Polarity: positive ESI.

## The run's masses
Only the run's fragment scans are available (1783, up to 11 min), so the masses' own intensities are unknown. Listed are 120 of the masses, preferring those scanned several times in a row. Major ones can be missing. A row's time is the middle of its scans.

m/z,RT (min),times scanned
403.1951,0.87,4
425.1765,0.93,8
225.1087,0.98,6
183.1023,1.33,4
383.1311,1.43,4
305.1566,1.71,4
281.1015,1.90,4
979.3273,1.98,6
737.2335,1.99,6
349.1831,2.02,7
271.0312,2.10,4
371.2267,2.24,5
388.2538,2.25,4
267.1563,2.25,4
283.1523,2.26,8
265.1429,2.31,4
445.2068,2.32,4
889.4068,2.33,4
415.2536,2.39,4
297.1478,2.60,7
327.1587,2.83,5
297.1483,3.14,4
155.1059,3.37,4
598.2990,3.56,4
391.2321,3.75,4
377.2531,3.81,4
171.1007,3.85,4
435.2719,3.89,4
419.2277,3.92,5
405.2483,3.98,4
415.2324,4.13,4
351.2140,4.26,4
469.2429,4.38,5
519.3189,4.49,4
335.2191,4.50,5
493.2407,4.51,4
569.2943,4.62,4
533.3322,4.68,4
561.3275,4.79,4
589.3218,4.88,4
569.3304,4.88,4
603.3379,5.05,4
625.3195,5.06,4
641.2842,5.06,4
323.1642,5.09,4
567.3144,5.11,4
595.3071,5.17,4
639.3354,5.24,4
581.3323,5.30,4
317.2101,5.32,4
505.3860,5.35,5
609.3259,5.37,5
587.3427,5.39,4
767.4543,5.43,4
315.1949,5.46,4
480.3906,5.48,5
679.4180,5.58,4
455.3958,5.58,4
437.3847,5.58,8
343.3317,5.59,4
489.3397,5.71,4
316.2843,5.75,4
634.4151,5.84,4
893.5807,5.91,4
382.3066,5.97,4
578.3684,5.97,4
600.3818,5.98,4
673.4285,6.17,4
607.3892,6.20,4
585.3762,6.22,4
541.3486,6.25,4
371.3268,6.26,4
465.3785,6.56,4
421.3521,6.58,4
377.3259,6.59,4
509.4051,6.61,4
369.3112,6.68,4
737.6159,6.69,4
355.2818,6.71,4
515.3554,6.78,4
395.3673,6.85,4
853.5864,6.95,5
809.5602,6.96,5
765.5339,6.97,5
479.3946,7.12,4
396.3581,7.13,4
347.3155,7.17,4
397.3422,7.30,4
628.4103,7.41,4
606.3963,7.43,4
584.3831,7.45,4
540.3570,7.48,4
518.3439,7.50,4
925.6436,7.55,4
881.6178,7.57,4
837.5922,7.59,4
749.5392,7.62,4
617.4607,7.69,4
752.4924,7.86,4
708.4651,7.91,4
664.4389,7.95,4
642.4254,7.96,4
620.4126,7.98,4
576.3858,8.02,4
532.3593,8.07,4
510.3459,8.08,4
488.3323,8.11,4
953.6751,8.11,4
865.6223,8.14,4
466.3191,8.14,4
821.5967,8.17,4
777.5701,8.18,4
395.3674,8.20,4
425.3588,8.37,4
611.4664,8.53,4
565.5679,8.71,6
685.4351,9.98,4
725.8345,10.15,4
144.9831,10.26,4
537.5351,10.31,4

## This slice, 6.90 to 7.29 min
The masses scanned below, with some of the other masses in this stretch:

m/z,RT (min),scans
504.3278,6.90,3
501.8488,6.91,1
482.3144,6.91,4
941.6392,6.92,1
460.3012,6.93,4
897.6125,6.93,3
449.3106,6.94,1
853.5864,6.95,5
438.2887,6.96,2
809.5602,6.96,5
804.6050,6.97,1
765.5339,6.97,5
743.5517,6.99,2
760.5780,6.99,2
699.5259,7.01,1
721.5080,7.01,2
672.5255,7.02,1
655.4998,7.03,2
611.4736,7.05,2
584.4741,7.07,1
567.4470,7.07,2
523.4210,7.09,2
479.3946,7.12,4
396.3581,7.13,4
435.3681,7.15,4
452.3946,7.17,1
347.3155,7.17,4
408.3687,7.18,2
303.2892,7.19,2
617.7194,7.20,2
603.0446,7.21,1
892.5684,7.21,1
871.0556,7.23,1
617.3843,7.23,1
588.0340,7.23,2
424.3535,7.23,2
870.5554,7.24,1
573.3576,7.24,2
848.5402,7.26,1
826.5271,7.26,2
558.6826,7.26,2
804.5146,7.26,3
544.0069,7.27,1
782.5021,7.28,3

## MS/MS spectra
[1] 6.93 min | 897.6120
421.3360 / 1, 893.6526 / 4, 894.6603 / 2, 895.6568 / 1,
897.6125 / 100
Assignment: Ion formula probably C44H90NaO16+. Another ion of the same compound would help confirm this.

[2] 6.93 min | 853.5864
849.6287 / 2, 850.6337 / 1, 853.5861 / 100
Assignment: Ion formula probably C42H86NaO15+. Another ion of the same compound would help confirm this.

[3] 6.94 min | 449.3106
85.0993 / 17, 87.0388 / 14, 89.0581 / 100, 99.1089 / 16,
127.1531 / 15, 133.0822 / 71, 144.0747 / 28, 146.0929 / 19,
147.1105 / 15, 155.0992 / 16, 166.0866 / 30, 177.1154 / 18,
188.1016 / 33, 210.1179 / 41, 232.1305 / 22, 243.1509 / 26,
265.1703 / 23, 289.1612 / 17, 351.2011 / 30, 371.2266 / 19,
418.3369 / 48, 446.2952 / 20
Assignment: By mass alone: 166.0866 C9H12NO2+.

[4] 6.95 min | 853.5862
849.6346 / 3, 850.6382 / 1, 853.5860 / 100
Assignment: Ion formula probably C42H86NaO15+. Another ion of the same compound would help confirm this.

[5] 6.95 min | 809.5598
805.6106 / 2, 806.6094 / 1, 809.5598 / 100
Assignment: Ion formula probably C40H82NaO14+. Another ion of the same compound would help confirm this.

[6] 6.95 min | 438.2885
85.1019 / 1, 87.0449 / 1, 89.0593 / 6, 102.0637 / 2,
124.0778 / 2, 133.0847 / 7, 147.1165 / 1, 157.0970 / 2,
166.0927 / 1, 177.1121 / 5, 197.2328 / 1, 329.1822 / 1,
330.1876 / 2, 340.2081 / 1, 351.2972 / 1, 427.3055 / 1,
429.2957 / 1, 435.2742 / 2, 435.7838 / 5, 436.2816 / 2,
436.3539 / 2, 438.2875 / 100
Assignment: By mass alone: 157.0970 C7H13N2O2+, 147.1165 C11H15+, 89.0593 C4H9O2+.

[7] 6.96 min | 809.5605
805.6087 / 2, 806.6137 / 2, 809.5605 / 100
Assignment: Ion formula probably C40H82NaO14+. Another ion of the same compound would help confirm this.

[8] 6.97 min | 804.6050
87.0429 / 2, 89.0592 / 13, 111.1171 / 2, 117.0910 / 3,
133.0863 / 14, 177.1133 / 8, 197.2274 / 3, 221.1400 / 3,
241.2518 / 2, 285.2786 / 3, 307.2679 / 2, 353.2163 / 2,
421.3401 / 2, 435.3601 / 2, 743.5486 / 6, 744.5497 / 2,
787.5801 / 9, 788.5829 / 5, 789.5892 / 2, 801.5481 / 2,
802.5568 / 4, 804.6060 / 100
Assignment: C40H86NO14+; most likely C40H82O14 as [M+NH4]+. No structure assigned.
Chance of each structure for C40H82O14 [M+NH4]+: CCCCCCCCCCCCCCOCCOCCOCCOCCOCCOCCOCCOCCOCCOCCOCCOCCOCCO, p=40%; not listed, p=60%
Assigned peaks: 804.6060: C40H86NO14+ (precursor); 743.5486: C38H79O13+ loss of C2H7NO; 435.3601: C31H47O+; 353.2163: C16H33O8+; 285.2786: C18H37O2+; 241.2518: C16H33O+; 221.1400: C13H19NO2+•; 133.0863: C6H13O3+; 117.0910: C6H13O2+; 111.1171: C8H15+; 89.0592: C4H9O2+

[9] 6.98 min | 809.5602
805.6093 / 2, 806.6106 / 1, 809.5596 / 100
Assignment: Elutes with scan 8, and together they fit one molecule, C40H82O14, as [M+NH4]+ there and [M+Na]+ here. The ion is then C40H82NaO14+.

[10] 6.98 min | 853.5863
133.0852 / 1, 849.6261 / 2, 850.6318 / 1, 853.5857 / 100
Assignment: Ion formula probably C42H86NaO15+. Another ion of the same compound would help confirm this.

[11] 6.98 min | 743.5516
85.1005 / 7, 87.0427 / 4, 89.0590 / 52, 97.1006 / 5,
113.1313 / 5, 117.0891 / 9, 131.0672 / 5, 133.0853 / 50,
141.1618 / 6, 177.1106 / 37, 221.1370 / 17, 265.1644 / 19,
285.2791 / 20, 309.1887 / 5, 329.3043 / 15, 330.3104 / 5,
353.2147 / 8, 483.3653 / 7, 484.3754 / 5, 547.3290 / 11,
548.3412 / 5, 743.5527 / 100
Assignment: C38H79O13+; most likely C38H78O13 as [M+H]+. No structure assigned. Class: Organooxygen compounds.
Chance of each structure for C38H78O13 [M+H]+: CCCCCCCCCCCCCCOCCOCCOCCOCCOCCOCCOCCOCCOCCOCCOCCOCCO, p=46%; not listed, p=54%
Assigned peaks: 743.5527: C38H79O13+ (precursor); 547.3290: C24H51O13+; 329.3043: C20H41O3+; 285.2791: C18H37O2+; 265.1644: C12H25O6+; 221.1370: C10H21O5+; 133.0853: C6H13O3+; 113.1313: C8H17+; 97.1006: C7H13+; 89.0590: C4H9O2+; 85.1005: C6H13+

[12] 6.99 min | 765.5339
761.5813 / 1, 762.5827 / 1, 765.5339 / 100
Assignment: Comes out with scan 11, and the two masses fit one molecule, C38H78O13, as [M+H]+ there and [M+Na]+ here. That would make the ion C38H78NaO13+.

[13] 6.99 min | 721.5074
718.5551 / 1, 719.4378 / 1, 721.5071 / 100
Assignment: The ion is C36H74NaO12+. Another ion of the same compound would help confirm this.

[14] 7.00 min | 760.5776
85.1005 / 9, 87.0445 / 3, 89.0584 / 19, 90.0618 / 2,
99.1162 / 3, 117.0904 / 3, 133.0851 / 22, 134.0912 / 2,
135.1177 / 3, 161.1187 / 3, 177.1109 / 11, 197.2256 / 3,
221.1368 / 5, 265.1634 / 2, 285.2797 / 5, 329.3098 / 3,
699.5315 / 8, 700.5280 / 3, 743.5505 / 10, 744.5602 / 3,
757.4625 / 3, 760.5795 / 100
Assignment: Elutes with scan 11, and together they fit one molecule, C38H78O13, as [M+H]+ there and [M+NH4]+ here. The ion is then C38H82NO13+.
Chance of each structure for C38H78O13 [M+NH4]+: CCCCCCCCCCCCCCOCCOCCOCCOCCOCCOCCOCCOCCOCCOCCOCCOCCO, p=14%; not listed, p=86%
Assigned peaks: 760.5795: C38H82NO13+ (precursor); 743.5505: C38H79O13+ loss of NH3; 265.1634: C12H25O6+; 197.2256: C14H29+; 177.1109: C8H17O4+; 161.1187: C11H15N+•; 133.0851: C6H13O3+; 117.0904: C6H13O2+; 99.1162: C7H15+; 87.0445: C4H7O2+; 85.1005: C6H13+

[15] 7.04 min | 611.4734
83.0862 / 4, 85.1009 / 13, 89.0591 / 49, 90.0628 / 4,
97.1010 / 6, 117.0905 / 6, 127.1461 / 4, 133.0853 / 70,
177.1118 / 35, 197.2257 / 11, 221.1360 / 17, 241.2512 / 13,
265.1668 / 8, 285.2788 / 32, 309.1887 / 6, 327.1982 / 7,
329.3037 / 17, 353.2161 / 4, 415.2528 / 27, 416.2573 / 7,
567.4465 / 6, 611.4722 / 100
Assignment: Likely CCCCCCCCCCCCCCOCCOCCOCCOCCOCCOCCOCCOCCOCCO or a close isomer (C32H66O10, [M+H]+). Class: Organooxygen compounds.
Assigned peaks: 611.4722: C32H67O10+ (precursor); 567.4465: C30H63O9+ loss of C2H4O; 415.2528: C18H39O10+; 353.2161: C16H33O8+; 329.3037: C20H41O3+; 285.2788: C18H37O2+; 241.2512: C16H33O+; 197.2257: C14H29+; 177.1118: C8H17O4+; 133.0853: C6H13O3+; 117.0905: C6H13O2+; 97.1010: C7H13+; 89.0591: C4H9O2+; 85.1009: C6H13+; 83.0862: C6H11+

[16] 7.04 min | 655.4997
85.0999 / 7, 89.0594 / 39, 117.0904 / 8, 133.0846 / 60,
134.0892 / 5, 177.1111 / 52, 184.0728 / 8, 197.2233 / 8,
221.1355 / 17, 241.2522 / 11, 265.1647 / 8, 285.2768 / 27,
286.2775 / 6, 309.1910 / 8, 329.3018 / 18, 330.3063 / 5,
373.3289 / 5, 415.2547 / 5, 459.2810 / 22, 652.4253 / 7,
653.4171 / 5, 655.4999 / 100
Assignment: C34H71O11+; most likely C34H70O11 as [M+H]+. No structure assigned. Class: Organooxygen compounds.
Chance of each structure for C34H70O11 [M+H]+: CCCCCCCCCCCCCCOCCOCCOCCOCCOCCOCCOCCOCCOCCOCCO, p=47%; not listed, p=53%
Assigned peaks: 655.4999: C34H71O11+ (precursor); 459.2810: C20H43O11+; 415.2547: C18H39O10+; 373.3289: C22H45O4+; 309.1910: C14H29O7+; 265.1647: C12H25O6+; 241.2522: C16H33O+; 177.1111: C8H17O4+; 117.0904: C6H13O2+; 89.0594: C4H9O2+

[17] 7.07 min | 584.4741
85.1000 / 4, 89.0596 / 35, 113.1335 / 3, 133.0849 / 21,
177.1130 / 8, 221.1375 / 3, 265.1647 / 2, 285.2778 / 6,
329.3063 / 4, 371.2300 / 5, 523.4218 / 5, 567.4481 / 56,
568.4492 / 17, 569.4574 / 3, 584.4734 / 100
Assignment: Tentatively CCCCCCCCCCCCCCOCCOCCOCCOCCOCCOCCOCCOCCO or a related isomer (C30H62O9, [M+NH4]+). A better scan would help confirm this.
Assigned peaks: 584.4734: C30H66NO9+ (precursor); 567.4481: C30H63O9+ loss of NH3; 523.4218: C28H59O8+ loss of C2H7NO; 285.2778: C18H37O2+; 265.1647: C12H25O6+; 221.1375: C10H21O5+; 133.0849: C6H13O3+; 89.0596: C4H9O2+; 85.1000: C6H13+

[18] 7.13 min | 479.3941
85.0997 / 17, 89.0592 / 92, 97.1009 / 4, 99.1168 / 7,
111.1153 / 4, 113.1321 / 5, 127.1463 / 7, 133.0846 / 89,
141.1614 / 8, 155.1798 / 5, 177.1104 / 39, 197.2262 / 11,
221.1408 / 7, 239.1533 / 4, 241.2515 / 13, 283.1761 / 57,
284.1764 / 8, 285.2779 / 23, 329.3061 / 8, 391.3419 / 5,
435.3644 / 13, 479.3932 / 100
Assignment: Ion formula probably C26H55O7+. A better scan would help confirm this.

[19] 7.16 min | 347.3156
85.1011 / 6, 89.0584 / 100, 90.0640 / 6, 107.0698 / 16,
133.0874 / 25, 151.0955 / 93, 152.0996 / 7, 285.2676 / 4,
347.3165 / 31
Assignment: The ion is C20H43O4+. A better scan would help confirm this.

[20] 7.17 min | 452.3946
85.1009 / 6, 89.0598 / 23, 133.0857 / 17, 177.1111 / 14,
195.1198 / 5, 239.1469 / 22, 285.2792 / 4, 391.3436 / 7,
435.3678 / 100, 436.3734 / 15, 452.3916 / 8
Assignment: Ion formula probably C24H54NO6+. A better scan would help confirm this.
Chance of each structure for C24H50O6 [M+NH4]+: CCCCCCCCCCCCCCOCCOCCOCCOCCOCCO, p=25%; not listed, p=75%
Assigned peaks: 452.3916: C24H54NO6+ (precursor); 435.3678: C24H51O6+ loss of NH3; 85.1009: C6H13+

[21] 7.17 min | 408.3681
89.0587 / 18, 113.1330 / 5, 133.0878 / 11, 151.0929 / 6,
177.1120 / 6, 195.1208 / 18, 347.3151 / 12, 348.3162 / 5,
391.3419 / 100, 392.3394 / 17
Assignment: Ion formula probably C22H50NO5+. Another ion of the same compound would help confirm this.
Assigned peaks: 391.3419: C22H47O5+ loss of NH3; 347.3151: C20H43O4+ loss of C2H7NO; 113.1330: C8H17+

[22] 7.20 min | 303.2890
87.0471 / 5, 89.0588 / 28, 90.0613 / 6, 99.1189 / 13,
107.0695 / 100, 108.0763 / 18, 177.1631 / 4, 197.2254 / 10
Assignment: Ion formula probably C18H39O3+. A better scan would help confirm this.
Chance of each structure for C18H38O3 [M+H]+: 2-(2-tetradecoxyethoxy)ethanol, CCCCCCCCCCCCCCOCCOCCO, p=10%; 2-methoxy-3-tetradecoxypropan-1-ol, CCCCCCCCCCCCCCOCC(CO)OC, p=6%; 2-(2-tetradecan-4-yloxyethoxy)ethanol, CCCCCCCCCCC(CCC)OCCOCCO, p=5%; 2-(2-tetradecan-7-yloxyethoxy)ethanol, CCCCCCCC(CCCCCC)OCCOCCO, p=3%; 2-[2-(8-ethyldodecan-6-yloxy)ethoxy]ethanol, CCCCCC(CC(CC)CCCC)OCCOCCO, p=3%; not listed, p=73%
Assigned peaks: 197.2254: C14H29+; 107.0695: C4H11O3+

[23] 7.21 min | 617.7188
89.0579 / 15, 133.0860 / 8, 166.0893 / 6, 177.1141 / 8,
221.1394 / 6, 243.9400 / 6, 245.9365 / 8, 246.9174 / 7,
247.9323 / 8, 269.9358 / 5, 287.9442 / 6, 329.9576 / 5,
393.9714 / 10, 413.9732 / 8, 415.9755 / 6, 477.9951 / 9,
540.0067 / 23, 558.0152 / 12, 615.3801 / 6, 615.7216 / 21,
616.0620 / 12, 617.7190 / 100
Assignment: Reads as inorganic or metal-containing ion. A better scan would help confirm this.

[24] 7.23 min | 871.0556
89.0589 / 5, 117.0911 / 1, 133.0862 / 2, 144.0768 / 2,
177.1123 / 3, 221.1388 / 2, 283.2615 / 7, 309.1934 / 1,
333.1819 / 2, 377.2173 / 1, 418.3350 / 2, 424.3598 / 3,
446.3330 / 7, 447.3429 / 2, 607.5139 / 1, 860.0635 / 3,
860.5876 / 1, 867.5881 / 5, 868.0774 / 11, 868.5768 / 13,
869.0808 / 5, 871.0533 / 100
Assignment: By mass alone: 133.0862 C6H13O3+, 117.0911 C6H13O2+, 89.0589 C4H9O2+.

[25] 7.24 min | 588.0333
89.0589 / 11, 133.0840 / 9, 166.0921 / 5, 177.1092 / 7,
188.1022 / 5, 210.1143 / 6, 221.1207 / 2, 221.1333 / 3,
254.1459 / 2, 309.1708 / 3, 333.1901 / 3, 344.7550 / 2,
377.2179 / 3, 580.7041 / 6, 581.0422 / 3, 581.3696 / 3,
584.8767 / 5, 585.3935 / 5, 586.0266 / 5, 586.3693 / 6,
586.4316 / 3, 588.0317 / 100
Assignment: By mass alone: 89.0589 C4H9O2+.

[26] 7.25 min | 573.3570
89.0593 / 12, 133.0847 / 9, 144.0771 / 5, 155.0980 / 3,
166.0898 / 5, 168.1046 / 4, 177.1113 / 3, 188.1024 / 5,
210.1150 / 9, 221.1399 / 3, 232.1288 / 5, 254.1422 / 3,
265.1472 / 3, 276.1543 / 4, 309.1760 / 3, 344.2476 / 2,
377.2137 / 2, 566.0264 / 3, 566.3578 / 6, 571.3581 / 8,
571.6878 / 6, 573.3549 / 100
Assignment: By mass alone: 89.0593 C4H9O2+.

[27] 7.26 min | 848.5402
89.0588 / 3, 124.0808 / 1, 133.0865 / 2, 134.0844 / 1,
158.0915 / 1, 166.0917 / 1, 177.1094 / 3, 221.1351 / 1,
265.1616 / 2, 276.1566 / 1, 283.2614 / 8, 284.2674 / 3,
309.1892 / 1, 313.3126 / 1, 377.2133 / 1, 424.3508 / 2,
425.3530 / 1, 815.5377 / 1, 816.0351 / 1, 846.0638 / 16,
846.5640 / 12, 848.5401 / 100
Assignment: By mass alone: 158.0915 C6H12N3O2+, 89.0588 C4H9O2+.

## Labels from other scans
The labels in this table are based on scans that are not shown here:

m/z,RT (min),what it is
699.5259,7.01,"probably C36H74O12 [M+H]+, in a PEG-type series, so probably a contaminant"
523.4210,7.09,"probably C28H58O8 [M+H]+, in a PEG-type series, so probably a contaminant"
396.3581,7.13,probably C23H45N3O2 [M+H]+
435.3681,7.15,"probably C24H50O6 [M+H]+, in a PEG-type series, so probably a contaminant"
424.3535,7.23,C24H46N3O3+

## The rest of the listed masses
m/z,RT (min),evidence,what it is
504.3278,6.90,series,"likely a PEG-type polymer or detergent, in a series 44.026 Da apart in neutral mass"
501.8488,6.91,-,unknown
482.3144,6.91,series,"likely a PEG-type polymer or detergent, in a series 44.026 Da apart in neutral mass"
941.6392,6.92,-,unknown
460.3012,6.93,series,"likely a PEG-type polymer or detergent, in a series 44.026 Da apart in neutral mass"
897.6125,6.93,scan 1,tentatively C44H90NaO16+
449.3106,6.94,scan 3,unknown
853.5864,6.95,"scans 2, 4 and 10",tentatively C42H86NaO15+
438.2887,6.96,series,"likely a PEG-type polymer or detergent, in a series 44.026 Da apart in neutral mass"
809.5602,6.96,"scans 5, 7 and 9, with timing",probably [M+Na]+ of the molecule that gives 804.6050 (C40H82O14)
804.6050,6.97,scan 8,probably C40H82O14 [M+NH4]+
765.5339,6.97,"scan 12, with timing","probably [M+Na]+ of the molecule that gives 743.5517 (C38H78O13), in a PEG-type series, so probably a contaminant"
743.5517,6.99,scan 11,"probably C38H78O13 [M+H]+, in a PEG-type series, so probably a contaminant"
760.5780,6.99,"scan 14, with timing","probably [M+NH4]+ of the molecule that gives 743.5517 (C38H78O13), in a PEG-type series, so probably a contaminant"
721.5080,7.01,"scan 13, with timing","probably [M+Na]+ of the molecule that gives 699.5259 (C36H74O12), in a PEG-type series, so probably a contaminant"
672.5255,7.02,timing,"probably [M+NH4]+ of the molecule that gives 655.4998 (C34H70O11), in a PEG-type series, so probably a contaminant"
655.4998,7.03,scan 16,"probably C34H70O11 [M+H]+, in a PEG-type series, so probably a contaminant"
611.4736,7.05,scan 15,"likely CCCCCCCCCCCCCCOCCOCCOCCOCCOCCOCCOCCOCCOCCO or an isomer, C32H66O10 [M+H]+, usually a lab contaminant"
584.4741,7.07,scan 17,"tentatively CCCCCCCCCCCCCCOCCOCCOCCOCCOCCOCCOCCOCCO or an isomer, C30H62O9 [M+NH4]+, usually a lab contaminant"
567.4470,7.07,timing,"probably [M+H]+ of the molecule that gives 584.4741 (tentatively CCCCCCCCCCCCCCOCCOCCOCCOCCOCCOCCOCCOCCO or an isomer), usually a lab contaminant"
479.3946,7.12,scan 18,"tentatively C26H55O7+, in a PEG-type series, so probably a contaminant"
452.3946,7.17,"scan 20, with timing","probably [M+NH4]+ of the molecule that gives 435.3681 (C24H50O6), in a PEG-type series, so probably a contaminant"
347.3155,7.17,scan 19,probably C20H43O4+
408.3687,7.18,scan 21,tentatively C22H50NO5+
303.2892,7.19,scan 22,tentatively C18H39O3+
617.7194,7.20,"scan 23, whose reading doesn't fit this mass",unknown
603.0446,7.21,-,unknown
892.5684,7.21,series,"likely a PEG-type polymer or detergent, in a series 44.026 Da apart in neutral mass"
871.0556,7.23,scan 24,unknown
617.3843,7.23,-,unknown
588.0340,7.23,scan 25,unknown
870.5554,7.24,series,"likely a PEG-type polymer or detergent, in a series 44.026 Da apart in neutral mass"
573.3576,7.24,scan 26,unknown
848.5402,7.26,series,"likely a PEG-type polymer or detergent, in a series 44.026 Da apart in neutral mass"
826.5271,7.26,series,"likely a PEG-type polymer or detergent, in a series 44.026 Da apart in neutral mass"
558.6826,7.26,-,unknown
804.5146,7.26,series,"likely a PEG-type polymer or detergent, in a series 44.026 Da apart in neutral mass"
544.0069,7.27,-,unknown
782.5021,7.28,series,"likely a PEG-type polymer or detergent, in a series 44.026 Da apart in neutral mass"

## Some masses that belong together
- At 6.97 min, 2 masses probably come from one molecule, C40H82O14: 804.6050 [M+NH4]+ and 809.5602 [M+Na]+.
- At 6.99 min, 3 masses probably come from one molecule, C38H78O13, in a PEG-type series, so probably a contaminant: 743.5517 [M+H]+, 765.5339 [M+Na]+ and 760.5780 [M+NH4]+.
- At 7.01 min, 2 masses probably come from one molecule, C36H74O12, in a PEG-type series, so probably a contaminant: 699.5259 [M+H]+ and 721.5080 [M+Na]+.
- At 7.03 min, 2 masses probably come from one molecule, C34H70O11, in a PEG-type series, so probably a contaminant: 655.4998 [M+H]+ and 672.5255 [M+NH4]+.
- At 7.07 min, 2 masses probably come from one molecule, tentatively CCCCCCCCCCCCCCOCCOCCOCCOCCOCCOCCOCCOCCO or an isomer (C30H62O9), usually a lab contaminant: 584.4741 [M+NH4]+ and 567.4470 [M+H]+.
- At 7.15 min, 2 masses probably come from one molecule, C24H50O6, in a PEG-type series, so probably a contaminant: 435.3681 [M+H]+ and 452.3946 [M+NH4]+.